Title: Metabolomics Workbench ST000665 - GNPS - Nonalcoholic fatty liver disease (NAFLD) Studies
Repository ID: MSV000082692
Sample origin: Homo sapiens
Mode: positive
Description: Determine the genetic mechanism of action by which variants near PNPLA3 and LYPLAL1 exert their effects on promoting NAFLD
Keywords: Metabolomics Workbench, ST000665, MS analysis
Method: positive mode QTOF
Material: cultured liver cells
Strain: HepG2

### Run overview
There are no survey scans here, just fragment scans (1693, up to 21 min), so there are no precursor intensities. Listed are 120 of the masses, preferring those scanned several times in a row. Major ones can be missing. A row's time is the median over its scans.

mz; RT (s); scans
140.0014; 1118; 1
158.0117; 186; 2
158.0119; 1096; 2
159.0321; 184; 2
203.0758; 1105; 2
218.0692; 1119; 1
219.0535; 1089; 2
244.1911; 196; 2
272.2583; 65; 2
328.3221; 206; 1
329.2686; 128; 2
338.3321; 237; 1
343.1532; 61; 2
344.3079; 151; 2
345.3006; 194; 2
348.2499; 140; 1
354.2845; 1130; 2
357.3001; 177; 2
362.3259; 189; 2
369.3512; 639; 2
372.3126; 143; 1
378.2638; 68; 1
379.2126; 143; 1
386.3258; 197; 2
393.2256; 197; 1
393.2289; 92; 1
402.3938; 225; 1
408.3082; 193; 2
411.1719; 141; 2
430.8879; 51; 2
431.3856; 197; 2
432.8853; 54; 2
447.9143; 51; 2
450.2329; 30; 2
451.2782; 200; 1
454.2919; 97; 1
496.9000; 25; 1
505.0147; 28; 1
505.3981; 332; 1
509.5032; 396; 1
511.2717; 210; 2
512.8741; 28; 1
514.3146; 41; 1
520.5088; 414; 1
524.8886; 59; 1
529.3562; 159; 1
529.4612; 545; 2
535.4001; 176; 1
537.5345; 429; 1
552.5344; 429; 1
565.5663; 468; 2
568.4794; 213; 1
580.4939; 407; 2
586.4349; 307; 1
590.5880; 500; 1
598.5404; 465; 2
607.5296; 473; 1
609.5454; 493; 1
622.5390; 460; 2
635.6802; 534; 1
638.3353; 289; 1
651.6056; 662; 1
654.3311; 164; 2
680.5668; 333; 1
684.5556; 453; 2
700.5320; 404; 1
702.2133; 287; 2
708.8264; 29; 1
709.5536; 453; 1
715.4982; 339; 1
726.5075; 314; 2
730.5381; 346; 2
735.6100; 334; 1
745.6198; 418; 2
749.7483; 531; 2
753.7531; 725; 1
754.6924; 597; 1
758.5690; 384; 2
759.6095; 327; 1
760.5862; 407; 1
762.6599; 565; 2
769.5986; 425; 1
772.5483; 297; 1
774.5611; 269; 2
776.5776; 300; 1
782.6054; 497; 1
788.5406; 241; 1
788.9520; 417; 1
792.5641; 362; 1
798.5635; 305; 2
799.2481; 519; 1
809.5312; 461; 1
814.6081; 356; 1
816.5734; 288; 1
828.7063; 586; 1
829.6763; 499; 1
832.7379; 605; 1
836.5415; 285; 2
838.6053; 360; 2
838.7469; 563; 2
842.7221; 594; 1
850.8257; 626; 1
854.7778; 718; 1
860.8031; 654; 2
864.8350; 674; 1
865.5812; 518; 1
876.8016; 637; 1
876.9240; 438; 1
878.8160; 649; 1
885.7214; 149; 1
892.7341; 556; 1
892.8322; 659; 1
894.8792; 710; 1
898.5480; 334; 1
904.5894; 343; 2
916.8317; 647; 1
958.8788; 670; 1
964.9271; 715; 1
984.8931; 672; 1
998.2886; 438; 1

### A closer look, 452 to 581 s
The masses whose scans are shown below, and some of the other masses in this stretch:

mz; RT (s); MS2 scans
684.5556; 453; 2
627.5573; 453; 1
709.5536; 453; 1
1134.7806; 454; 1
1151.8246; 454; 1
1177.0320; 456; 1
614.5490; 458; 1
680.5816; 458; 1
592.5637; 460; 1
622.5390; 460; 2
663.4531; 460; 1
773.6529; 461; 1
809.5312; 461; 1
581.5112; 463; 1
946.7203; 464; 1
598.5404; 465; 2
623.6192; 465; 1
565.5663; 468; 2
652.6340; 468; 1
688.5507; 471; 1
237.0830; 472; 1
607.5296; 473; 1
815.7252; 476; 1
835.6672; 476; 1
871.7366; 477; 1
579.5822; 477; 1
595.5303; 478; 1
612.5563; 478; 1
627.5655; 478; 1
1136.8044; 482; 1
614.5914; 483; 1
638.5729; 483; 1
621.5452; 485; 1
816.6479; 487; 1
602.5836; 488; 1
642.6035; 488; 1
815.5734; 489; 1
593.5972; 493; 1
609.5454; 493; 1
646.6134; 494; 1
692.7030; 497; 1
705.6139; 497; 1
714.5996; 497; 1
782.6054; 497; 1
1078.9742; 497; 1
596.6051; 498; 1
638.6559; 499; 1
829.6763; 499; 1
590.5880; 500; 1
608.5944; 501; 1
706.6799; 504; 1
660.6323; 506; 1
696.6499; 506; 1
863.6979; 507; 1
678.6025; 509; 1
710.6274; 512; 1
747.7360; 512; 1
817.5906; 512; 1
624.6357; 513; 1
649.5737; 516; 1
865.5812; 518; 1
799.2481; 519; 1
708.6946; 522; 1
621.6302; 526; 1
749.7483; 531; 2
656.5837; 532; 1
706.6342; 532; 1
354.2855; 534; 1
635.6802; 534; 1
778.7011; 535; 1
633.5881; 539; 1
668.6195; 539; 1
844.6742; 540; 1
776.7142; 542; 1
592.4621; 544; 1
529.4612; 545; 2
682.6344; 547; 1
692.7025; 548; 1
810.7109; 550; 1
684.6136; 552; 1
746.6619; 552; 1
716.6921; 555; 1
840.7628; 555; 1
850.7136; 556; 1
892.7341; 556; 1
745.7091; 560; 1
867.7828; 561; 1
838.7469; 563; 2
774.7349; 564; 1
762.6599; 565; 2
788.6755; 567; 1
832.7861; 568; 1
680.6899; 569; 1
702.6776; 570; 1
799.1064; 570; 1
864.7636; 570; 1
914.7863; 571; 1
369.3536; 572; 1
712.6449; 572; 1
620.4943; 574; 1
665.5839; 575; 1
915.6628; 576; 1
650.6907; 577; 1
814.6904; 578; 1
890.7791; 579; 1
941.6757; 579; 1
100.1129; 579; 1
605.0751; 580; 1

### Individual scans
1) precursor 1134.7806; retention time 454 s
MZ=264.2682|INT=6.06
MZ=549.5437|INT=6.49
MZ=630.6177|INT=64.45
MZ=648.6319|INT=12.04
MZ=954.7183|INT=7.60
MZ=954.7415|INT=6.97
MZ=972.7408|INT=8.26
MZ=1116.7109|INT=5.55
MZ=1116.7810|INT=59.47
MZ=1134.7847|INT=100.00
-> Ion C60H112NO18+, likely [M+H]+ of C60H111NO18; structure open. Estimated probability 0.95. Likely class: Sphingolipids.
Structure candidates for C60H111NO18 [M+H]+, most likely first:
  CCCCCCCCCC=CCCC=CC(O)C(COC1OC(CO)C(OC2OC(CO)C(OC3OC(CO)C(O)C(O)C3O)C(O)C2O)C(O)C1O)NC(=O)CCCCCCCCCCCCCCCCCCCCCCC (0.13)
  CCCCCCCCCCCCCCCCCCCCCCCCCCCCCC=CCCC=CC(O)C(COC1OC(CO)C(OC2OC(CO)C(OC3OC(CO)C(O)C(O)C3O)C(O)C2O)C(O)C1O)NC(=O)CCC (0.09)
  CCCC=CCCC=CC(O)C(COC1OC(CO)C(OC2OC(CO)C(OC3OC(CO)C(O)C(O)C3O)C(O)C2O)C(O)C1O)NC(=O)CCCCCCCCCCCCCCCCCCCCCCCCCCCCC (0.05)
  iGb3Cer d18:1/24:1, CCCCCCCCC=CCCCCCCCCCCCCCC(=O)NC(COC1OC(CO)C(OC2OC(CO)C(O)C(OC3OC(CO)C(O)C(O)C3O)C2O)C(O)C1O)C(O)C=CCCCCCCCCCCCCC (0.04)
  CCCCCCCCCCCCCCCCCCCCCCCCCCCCC=CCCC=CC(O)C(COC1OC(CO)C(OC2OC(CO)C(OC3OC(CO)C(O)C(O)C3O)C(O)C2O)C(O)C1O)NC(=O)CCCC (0.04)
  none of these (0.65)
Peak assignments:
  1134.7847 = precursor
  1116.7810 = C60H110NO17+ (H2O lost)
  972.7408 = C54H102NO13+
  648.6319 = C42H82NO3+
  630.6177 = C42H80NO2+
  264.2682 = C18H34N+

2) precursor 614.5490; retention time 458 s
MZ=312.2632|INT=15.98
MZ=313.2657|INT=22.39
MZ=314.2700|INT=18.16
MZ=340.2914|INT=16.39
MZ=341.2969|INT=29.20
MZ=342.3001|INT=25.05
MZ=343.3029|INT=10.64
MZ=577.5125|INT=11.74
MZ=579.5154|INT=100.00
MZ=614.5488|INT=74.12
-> Tentatively the lipid Cer 38:2;O2 (C38H73NO3, [M+Na]+). Another ion of the same compound would help confirm this. Estimated probability 0.55.
Peak assignments:
  614.5488 = precursor
  342.3001 = C20H40NO3+
  314.2700 = C18H36NO3+

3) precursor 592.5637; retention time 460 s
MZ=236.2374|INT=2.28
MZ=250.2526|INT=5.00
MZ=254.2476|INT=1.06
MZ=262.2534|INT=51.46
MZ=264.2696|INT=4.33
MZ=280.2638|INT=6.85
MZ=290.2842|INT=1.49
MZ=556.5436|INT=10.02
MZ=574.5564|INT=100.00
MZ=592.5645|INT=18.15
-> Comes out with scan 2, and together they fit one molecule, C38H73NO3, as [M+Na]+ there and [M+H]+ here. Tentatively the lipid Cer 38:2;O2 (C38H73NO3, [M+H]+). Estimated probability 0.59.
Peak assignments:
  592.5645 = precursor
  574.5564 = C38H72NO2+ (H2O lost)
  556.5436 = C38H70NO+ (2 H2O lost)
  280.2638 = C18H34NO+
  264.2696 = C18H34N+
  262.2534 = C18H32N+
  250.2526 = C17H32N+

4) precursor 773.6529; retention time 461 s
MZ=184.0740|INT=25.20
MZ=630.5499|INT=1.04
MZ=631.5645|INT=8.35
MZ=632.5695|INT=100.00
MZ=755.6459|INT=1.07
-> Ion formula C44H90N2O6P+; adduct and structure open.

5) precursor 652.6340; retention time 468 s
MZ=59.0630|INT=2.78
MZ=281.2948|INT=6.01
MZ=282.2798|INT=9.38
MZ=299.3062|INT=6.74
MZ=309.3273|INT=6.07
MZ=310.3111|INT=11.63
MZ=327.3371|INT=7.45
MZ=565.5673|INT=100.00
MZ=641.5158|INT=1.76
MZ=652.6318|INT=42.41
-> Ranked ion formulas (unconfirmed): C40H82N3O3+ 0.10.

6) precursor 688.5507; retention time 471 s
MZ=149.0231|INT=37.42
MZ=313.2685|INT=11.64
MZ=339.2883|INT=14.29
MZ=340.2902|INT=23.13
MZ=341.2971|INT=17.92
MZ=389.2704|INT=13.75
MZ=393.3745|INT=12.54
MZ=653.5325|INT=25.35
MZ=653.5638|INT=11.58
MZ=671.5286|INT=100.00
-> Neutral losses: NH3 to 671.5286.

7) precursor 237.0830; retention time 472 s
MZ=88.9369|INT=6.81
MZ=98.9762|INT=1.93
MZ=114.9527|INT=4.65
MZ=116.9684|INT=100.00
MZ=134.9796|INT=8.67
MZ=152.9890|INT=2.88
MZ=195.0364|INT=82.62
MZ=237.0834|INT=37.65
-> Likely inorganic or metal-containing ion. Estimated probability 0.93.

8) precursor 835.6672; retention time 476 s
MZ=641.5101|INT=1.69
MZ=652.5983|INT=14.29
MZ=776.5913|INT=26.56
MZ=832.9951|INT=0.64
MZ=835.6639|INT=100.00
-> Probably SM 42:2;O2, C47H93N2O6P, as [M+Na]+. Estimated probability 0.81.
Peak assignments:
  835.6639 = precursor
  776.5913 = C44H84NNaO6P+ (C3H9N lost)

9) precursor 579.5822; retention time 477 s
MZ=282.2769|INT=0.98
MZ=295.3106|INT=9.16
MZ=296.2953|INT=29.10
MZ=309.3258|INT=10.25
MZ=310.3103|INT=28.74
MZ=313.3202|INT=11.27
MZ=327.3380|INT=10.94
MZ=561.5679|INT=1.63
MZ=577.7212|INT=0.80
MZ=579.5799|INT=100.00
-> [M+H]+ of C37H74N2O2; probably N-[2-(heptadecanoylamino)ethyl]octadecanamide, CCCCCCCCCCCCCCCCCC(=O)NCCNC(=O)CCCCCCCCCCCCCCCC or a near isomer. Estimated probability 0.74. Likely class: Fatty Acyls.
Peak assignments:
  579.5799 = precursor
  327.3380 = C20H43N2O+
  313.3202 = C19H41N2O+
  310.3103 = C20H40NO+
  309.3258 = C20H41N2+
  296.2953 = C19H38NO+
  295.3106 = C19H39N2+

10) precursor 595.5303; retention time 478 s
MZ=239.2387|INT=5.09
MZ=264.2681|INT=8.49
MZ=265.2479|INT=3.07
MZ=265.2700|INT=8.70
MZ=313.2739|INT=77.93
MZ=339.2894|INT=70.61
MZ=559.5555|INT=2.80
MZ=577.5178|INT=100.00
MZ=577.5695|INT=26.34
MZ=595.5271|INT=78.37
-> Best ion formula, uncertain: C37H71O5+.
Peak assignments:
  595.5271 = precursor
  577.5178 = C37H69O4+ (H2O lost)
  339.2894 = C21H39O3+
  313.2739 = C19H37O3+
  239.2387 = C16H31O+

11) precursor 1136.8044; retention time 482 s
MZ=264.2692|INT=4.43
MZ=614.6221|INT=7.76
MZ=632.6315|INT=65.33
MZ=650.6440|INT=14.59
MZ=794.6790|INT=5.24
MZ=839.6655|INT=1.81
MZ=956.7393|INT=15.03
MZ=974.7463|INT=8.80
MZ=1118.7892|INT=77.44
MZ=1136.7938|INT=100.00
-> Ion C60H114NO18+, likely [M+H]+ of C60H113NO18; structure open. Estimated probability 0.97. Likely class: Sphingolipids.
Structure candidates for C60H113NO18 [M+H]+, most likely first:
  CCCCCCCCCCCCCC=CC(O)C(COC1OC(COC2OC(CO)C(OC3OC(CO)C(O)C(O)C3O)C(O)C2O)C(O)C(O)C1O)NC(=O)CCCCCCCCCCCCCCCCCCCCCCC (0.23)
  CCCCCCCCCCCCCC=CC(O)C(COC1OC(CO)C(O)C(OC2OC(CO)C(O)C(O)C2O)C1OC1OC(CO)C(O)C(O)C1O)NC(=O)CCCCCCCCCCCCCCCCCCCCCCC (0.12)
  CCCCCCCCCCCCCC=CC(O)C(COC1OC(CO)C(OC2OC(CO)C(OC3OC(CO)C(O)C(O)C3O)C(O)C2O)C(O)C1O)NC(=O)CCCCCCCCCCCCCCCCCCCCCCC (0.12)
  iGb3Cer d18:1/24:0, CCCCCCCCCCCCCC=CC(O)C(COC1OC(CO)C(OC2OC(CO)C(O)C(OC3OC(CO)C(O)C(O)C3O)C2O)C(O)C1O)NC(=O)CCCCCCCCCCCCCCCCCCCCCCC (0.05)
  none of these (0.48)
Peak assignments:
  1136.7938 = precursor
  1118.7892 = C60H112NO17+ (H2O lost)
  974.7463 = C54H104NO13+
  956.7393 = C54H102NO12+
  650.6440 = C42H84NO3+
  632.6315 = C42H82NO2+
  264.2692 = C18H34N+

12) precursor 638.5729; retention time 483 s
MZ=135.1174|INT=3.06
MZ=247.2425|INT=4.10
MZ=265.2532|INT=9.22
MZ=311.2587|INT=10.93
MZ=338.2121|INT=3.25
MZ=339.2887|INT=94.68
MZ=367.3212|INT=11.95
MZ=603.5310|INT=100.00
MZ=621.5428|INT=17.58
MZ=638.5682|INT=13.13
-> [M+NH4]+ of DG 18:1_18:1, C39H72O5 (rule-based lipid annotation). Chain lengths come from the fragments; sn-positions and double-bond positions are open.
Peak assignments:
  638.5682 = precursor
  621.5428 = C39H73O5+ (NH3 lost)
  367.3212 = C23H43O3+
  339.2887 = C21H39O3+
  311.2587 = C19H35O3+
  265.2532 = C18H33O+
  247.2425 = C18H31+

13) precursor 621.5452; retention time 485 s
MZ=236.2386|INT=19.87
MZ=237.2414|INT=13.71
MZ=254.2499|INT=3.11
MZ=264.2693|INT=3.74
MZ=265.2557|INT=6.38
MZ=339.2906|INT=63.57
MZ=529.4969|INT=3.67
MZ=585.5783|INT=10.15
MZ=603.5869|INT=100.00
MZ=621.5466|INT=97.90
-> Appears at about the same time as scan 12, and together they fit one molecule, C39H72O5, as [M+NH4]+ there and [M+H]+ here. That would make the ion C39H73O5+.

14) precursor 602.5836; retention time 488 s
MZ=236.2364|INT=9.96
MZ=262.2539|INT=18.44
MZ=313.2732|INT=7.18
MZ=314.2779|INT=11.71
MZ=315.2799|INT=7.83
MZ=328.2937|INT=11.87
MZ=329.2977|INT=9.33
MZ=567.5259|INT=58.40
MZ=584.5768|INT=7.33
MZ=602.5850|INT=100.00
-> Ion formula C40H76NO2+; adduct and structure open.

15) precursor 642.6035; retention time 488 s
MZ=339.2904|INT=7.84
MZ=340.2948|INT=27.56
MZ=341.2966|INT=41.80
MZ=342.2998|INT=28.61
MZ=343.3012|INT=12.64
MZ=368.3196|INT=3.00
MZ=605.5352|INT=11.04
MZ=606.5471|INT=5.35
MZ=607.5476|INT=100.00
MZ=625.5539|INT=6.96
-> Best ion formula, uncertain: C39H80NO5+.

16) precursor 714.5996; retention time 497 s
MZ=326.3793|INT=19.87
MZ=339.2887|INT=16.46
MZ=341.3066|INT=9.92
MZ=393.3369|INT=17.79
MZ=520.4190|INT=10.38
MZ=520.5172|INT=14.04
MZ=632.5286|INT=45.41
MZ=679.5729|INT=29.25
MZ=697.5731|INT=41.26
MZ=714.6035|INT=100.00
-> Best ion formula, uncertain: C43H81NNaO5+. Another ion of the same compound would help confirm this.

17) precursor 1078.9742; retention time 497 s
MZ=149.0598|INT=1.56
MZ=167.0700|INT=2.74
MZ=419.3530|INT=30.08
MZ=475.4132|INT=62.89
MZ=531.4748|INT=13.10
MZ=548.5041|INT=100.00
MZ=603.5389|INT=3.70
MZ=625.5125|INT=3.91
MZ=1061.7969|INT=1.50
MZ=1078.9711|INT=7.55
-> Best ion formula, uncertain: C70H128NO6+. Another ion of the same compound would help confirm this. Much of the strong signal is not assigned to this ion.

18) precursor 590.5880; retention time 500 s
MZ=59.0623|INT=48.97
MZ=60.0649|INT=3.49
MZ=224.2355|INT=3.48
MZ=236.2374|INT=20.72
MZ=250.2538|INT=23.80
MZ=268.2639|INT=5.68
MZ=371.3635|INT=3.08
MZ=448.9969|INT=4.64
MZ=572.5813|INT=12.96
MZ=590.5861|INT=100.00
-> Best ion formula, uncertain: C39H76NO2+. Estimated probability 0.81.
Peak assignments:
  590.5861 = precursor
  572.5813 = C39H74NO+ (H2O lost)
  268.2639 = C17H34NO+
  250.2538 = C17H32N+
  236.2374 = C16H30N+

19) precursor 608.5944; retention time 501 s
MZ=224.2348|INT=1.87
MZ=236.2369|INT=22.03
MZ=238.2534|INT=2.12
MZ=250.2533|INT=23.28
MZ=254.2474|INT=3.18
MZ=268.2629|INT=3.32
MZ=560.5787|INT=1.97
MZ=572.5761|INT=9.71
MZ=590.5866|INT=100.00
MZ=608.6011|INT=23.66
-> Tentatively the lipid Cer 39:1;O2 (C39H77NO3, [M+H]+). Estimated probability 0.62.
Peak assignments:
  608.6011 = precursor
  590.5866 = C39H76NO2+ (H2O lost)
  572.5761 = C39H74NO+ (2 H2O lost)
  250.2533 = C17H32N+
  236.2369 = C16H30N+

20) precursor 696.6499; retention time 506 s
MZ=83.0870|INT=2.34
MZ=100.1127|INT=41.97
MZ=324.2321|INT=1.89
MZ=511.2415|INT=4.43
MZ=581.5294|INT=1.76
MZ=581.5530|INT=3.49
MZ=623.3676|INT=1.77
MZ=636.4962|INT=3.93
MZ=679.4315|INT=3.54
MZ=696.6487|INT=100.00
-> Best ion formula, uncertain: C43H86NO5+. Estimated probability 0.70.
Structure candidates for C43H85NO5 [M+H]+, most likely first:
  CC(C)CCC(COC(=O)CCCCCCCC(CCCCCCCC(=O)OCC(CCC(C)C)C(C)C)OCCCCN(C)C)C(C)C (0.28)
  none of these (0.72)
Peak assignments:
  696.6487 = precursor
  581.5530 = C37H73O4+
  100.1127 = C6H14N+

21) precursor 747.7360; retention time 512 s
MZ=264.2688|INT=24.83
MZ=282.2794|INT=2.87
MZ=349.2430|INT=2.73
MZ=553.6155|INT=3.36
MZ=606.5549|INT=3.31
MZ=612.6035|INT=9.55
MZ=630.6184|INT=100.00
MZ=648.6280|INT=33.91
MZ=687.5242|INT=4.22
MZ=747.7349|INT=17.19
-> Tentatively the lipid Cer 48:3;O2 (C48H91NO3, [M+NH4]+). Estimated probability 0.64.
Peak assignments:
  747.7349 = precursor
  648.6280 = C42H82NO3+ (C6H13N lost)
  630.6184 = C42H80NO2+
  264.2688 = C18H34N+

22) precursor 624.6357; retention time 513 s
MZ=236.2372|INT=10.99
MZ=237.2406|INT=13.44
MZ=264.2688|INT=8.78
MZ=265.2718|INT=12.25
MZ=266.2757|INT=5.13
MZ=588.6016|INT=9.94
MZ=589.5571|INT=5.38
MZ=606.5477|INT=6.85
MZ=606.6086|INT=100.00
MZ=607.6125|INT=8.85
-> Ranked ion formulas (unconfirmed): C39H82N3O2+ 0.12.

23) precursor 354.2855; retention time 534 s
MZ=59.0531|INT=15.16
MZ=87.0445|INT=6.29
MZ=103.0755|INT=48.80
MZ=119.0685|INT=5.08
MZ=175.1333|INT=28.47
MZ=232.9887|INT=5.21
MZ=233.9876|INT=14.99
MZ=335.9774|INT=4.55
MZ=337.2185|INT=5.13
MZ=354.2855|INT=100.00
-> By mass alone: 87.0445 C4H7O2+.

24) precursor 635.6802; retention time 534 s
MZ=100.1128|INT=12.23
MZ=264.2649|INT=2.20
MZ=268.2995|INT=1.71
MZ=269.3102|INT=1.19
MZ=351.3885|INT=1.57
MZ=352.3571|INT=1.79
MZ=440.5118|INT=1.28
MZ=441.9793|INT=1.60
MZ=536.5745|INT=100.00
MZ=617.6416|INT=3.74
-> Ranked ion formulas (unconfirmed): C42H87N2O+ 0.60. The first would be C42H86N2O as [M+H]+. Under C42H87N2O+: peaks explained: 536.5745 C36H74NO+, 100.1128 C6H14N+.

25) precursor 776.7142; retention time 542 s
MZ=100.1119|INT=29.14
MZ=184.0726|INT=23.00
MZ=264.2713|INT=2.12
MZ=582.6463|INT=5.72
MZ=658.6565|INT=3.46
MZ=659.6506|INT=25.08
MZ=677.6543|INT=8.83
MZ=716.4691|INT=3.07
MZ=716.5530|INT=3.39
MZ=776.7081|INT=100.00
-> By mass alone: 100.1119 C6H14N+.

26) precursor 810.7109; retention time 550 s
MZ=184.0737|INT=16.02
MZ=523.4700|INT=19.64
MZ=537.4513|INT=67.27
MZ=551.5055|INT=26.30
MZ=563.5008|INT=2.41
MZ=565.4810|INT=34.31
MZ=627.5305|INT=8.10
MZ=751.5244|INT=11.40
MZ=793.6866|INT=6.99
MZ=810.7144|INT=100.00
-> Best ion formula, uncertain: C49H96NO7+. Estimated probability 0.83.
Peak assignments:
  810.7144 = precursor
  565.4810 = C35H65O5+
  551.5055 = C35H67O4+
  537.4513 = C33H61O5+
  523.4700 = C33H63O4+

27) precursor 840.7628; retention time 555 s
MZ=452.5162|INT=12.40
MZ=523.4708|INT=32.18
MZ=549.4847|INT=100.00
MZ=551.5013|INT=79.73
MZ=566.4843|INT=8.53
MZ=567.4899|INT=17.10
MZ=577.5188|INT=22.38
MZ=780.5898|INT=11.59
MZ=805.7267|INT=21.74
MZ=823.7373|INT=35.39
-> Neutral losses: NH3 to 823.7373, H2O + NH3 to 805.7267.

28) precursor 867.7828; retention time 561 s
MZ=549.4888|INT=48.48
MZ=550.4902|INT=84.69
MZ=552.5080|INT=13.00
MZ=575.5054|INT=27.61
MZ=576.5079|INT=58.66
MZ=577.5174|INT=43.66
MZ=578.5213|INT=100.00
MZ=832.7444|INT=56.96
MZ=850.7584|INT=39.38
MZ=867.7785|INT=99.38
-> Neutral losses: NH3 to 850.7584, H2O + NH3 to 832.7444.

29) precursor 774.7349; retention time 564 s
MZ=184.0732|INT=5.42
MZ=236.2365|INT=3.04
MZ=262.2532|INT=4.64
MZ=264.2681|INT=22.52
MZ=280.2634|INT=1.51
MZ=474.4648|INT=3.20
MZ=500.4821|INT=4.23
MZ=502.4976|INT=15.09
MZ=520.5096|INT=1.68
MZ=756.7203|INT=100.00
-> Ion C50H96NO4+, likely [M+H]+ of C50H95NO4; structure open. Estimated probability 0.81.
Peak assignments:
  756.7203 = C50H94NO3+ (H2O lost)
  502.4976 = C34H64NO+
  500.4821 = C34H62NO+
  264.2681 = C18H34N+
  262.2532 = C18H32N+

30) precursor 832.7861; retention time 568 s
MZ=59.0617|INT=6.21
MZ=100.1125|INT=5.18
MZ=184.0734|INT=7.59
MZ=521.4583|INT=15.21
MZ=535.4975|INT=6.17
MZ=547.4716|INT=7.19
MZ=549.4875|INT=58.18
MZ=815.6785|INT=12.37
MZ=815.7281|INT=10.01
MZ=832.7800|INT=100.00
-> By mass alone: 100.1125 C6H14N+.

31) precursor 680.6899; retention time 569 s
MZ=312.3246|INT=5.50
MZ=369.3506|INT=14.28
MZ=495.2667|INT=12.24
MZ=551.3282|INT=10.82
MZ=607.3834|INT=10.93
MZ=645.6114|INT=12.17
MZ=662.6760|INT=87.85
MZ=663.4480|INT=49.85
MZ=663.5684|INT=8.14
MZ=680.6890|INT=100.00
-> Ion formula C44H90NO3+; adduct and structure open.

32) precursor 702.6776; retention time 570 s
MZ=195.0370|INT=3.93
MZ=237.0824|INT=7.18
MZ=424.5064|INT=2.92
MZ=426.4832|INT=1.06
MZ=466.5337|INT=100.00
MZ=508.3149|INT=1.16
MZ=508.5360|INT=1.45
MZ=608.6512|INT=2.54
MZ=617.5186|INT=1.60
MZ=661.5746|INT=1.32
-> Probably Cer 44:0;O2, C44H89NO3, as [M+Na]+. Another ion of the same compound would help confirm this. Estimated probability 0.87.
Peak assignments:
  466.5337 = C32H68N+

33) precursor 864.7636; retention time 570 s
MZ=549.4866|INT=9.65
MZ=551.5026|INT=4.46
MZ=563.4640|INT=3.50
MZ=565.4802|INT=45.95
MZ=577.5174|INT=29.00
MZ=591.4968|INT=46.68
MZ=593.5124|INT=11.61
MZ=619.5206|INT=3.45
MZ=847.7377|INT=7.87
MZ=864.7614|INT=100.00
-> Best ion formula, uncertain: C53H102NO7+.
Peak assignments:
  864.7614 = precursor
  847.7377 = C53H99O7+ (NH3 lost)
  593.5124 = C37H69O5+
  591.4968 = C37H67O5+
  577.5174 = C37H69O4+
  565.4802 = C35H65O5+
  551.5026 = C35H67O4+
  549.4866 = C35H65O4+

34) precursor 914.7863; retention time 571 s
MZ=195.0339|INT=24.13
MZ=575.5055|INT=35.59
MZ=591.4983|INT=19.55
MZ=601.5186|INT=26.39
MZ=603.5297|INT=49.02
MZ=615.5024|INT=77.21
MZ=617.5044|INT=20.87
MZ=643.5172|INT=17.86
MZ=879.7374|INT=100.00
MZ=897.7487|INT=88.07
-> Ion formula C57H104NO7+; adduct and structure open.

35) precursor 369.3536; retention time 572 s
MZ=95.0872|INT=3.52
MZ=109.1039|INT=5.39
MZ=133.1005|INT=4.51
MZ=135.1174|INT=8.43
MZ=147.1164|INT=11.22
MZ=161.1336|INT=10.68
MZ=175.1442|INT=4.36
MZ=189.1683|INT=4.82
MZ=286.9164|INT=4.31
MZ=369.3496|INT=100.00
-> Best ion formula, uncertain: C27H45+. May be an in-source fragment.

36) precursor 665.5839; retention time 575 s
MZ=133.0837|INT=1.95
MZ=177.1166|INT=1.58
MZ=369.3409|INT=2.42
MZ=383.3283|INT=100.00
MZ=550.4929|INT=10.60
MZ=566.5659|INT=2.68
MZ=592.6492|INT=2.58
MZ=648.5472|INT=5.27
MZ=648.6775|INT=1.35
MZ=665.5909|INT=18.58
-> Best ion formula, uncertain: C45H77O3+. A better scan would help confirm this.

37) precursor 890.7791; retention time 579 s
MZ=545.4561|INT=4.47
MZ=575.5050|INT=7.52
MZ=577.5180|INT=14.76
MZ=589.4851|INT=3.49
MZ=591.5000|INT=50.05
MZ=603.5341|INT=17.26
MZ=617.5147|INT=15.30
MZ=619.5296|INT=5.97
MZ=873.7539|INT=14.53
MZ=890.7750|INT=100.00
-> C55H100O7, [M+NH4]+: TG 52:3;O or an isomer (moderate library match). Belongs to triacylglycerol.
Peak assignments:
  890.7750 = precursor
  617.5147 = C39H69O5+
  603.5341 = C39H71O4+
  591.5000 = C37H67O5+
  589.4851 = C37H65O5+
  577.5180 = C37H69O4+

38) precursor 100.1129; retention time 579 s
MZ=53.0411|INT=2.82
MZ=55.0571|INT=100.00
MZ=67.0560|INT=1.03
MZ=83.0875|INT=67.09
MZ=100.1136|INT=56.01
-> Ion formula C6H14N+; adduct and structure open.

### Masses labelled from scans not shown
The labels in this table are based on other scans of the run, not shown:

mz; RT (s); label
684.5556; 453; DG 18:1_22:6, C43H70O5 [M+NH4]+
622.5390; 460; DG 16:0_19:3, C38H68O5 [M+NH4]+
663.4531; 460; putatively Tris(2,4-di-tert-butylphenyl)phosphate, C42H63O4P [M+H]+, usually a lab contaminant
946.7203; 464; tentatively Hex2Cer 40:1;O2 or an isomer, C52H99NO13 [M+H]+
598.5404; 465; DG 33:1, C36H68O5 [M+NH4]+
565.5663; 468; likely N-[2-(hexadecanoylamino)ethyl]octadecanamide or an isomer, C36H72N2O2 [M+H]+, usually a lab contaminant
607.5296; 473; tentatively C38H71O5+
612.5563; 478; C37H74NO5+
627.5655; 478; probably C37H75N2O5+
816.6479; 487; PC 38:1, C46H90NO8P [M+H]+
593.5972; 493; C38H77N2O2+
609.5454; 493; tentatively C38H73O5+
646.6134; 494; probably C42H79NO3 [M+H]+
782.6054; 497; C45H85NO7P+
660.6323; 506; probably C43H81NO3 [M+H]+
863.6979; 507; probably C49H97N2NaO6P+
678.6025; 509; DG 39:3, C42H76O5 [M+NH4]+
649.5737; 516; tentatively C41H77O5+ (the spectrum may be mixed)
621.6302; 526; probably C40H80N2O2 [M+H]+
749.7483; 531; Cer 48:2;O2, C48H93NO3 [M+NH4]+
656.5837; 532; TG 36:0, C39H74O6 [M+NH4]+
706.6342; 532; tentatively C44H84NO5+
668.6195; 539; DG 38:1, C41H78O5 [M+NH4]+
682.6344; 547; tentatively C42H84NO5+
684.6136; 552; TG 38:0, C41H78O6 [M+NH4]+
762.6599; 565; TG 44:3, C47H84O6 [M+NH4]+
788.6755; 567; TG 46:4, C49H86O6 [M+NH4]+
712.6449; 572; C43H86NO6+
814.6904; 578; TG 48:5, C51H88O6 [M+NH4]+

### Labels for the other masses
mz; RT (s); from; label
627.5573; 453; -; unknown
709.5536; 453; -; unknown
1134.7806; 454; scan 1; probably C60H111NO18 [M+H]+
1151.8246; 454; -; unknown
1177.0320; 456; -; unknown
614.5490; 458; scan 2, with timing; probably [M+Na]+ of the molecule that gives 592.5637 (tentatively Cer 38:2;O2)
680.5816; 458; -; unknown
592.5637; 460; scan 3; tentatively Cer 38:2;O2, C38H73NO3 [M+H]+
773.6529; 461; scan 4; probably C44H90N2O6P+
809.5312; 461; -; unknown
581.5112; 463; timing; probably [M+H]+ of the molecule that gives 598.5404 (DG 33:1)
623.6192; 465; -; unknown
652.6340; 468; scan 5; unknown
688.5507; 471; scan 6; unknown
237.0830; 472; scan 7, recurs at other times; probably an inorganic or metal-containing ion (perhaps background, or a peak's tail)
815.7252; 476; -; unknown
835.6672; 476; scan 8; likely SM 42:2;O2, C47H93N2O6P [M+Na]+
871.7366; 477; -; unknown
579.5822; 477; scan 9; likely N-[2-(heptadecanoylamino)ethyl]octadecanamide or an isomer, C37H74N2O2 [M+H]+, usually a lab contaminant
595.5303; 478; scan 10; tentatively C37H71O5+
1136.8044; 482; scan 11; probably C60H113NO18 [M+H]+
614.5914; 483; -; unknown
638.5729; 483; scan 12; DG 18:1_18:1, C39H72O5 [M+NH4]+
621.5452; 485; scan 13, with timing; probably [M+H]+ of the molecule that gives 638.5729 (DG 18:1_18:1)
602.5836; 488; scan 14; probably C40H76NO2+
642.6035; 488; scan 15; tentatively C39H80NO5+
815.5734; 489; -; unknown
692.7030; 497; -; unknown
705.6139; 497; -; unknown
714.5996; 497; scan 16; tentatively C43H81NNaO5+
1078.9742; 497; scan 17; tentatively C70H128NO6+ (the spectrum may be mixed)
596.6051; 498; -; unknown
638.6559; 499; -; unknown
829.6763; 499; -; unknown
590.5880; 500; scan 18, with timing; probably [M+H-H2O]+ of the molecule that gives 608.5944 (tentatively Cer 39:1;O2)
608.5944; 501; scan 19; tentatively Cer 39:1;O2, C39H77NO3 [M+H]+
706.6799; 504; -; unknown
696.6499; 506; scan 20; tentatively C43H86NO5+
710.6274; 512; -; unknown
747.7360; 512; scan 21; tentatively Cer 48:3;O2, C48H91NO3 [M+NH4]+
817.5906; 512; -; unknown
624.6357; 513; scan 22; unknown
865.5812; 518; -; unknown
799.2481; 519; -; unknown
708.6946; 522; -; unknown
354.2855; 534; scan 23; unknown
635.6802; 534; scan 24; unknown
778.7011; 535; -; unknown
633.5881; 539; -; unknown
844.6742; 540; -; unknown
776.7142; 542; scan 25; unknown
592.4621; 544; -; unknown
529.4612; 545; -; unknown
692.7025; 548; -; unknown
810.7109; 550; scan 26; tentatively C49H96NO7+
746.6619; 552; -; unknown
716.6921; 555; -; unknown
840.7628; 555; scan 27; unknown
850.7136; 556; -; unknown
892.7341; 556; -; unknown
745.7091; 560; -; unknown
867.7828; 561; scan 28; unknown
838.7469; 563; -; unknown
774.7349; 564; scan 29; probably C50H95NO4 [M+H]+
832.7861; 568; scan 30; unknown
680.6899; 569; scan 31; probably C44H90NO3+
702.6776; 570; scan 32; likely Cer 44:0;O2, C44H89NO3 [M+Na]+
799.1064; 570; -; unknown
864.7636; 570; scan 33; tentatively C53H102NO7+
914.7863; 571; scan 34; probably C57H104NO7+
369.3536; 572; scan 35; tentatively C27H45+
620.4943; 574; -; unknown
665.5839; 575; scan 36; tentatively C45H77O3+
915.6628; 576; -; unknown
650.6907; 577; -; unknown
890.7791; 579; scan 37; tentatively TG 52:3;O or an isomer, C55H100O7 [M+NH4]+
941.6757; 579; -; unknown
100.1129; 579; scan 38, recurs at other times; probably C6H14N+ (perhaps background, or a peak's tail)
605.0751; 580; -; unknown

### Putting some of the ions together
- At 460 s, 2 masses probably come from one molecule, tentatively Cer 38:2;O2 (C38H73NO3): 592.5637 [M+H]+ and 614.5490 [M+Na]+.
- At 465 s, 2 masses probably come from one molecule, DG 33:1 (C36H68O5): 598.5404 [M+NH4]+ and 581.5112 [M+H]+.
- At 483 s, 2 masses probably come from one molecule, DG 18:1_18:1 (C39H72O5): 638.5729 [M+NH4]+ and 621.5452 [M+H]+.
- At 501 s, 2 masses probably come from one molecule, tentatively Cer 39:1;O2 (C39H77NO3): 608.5944 [M+H]+ and 590.5880 [M+H-H2O]+.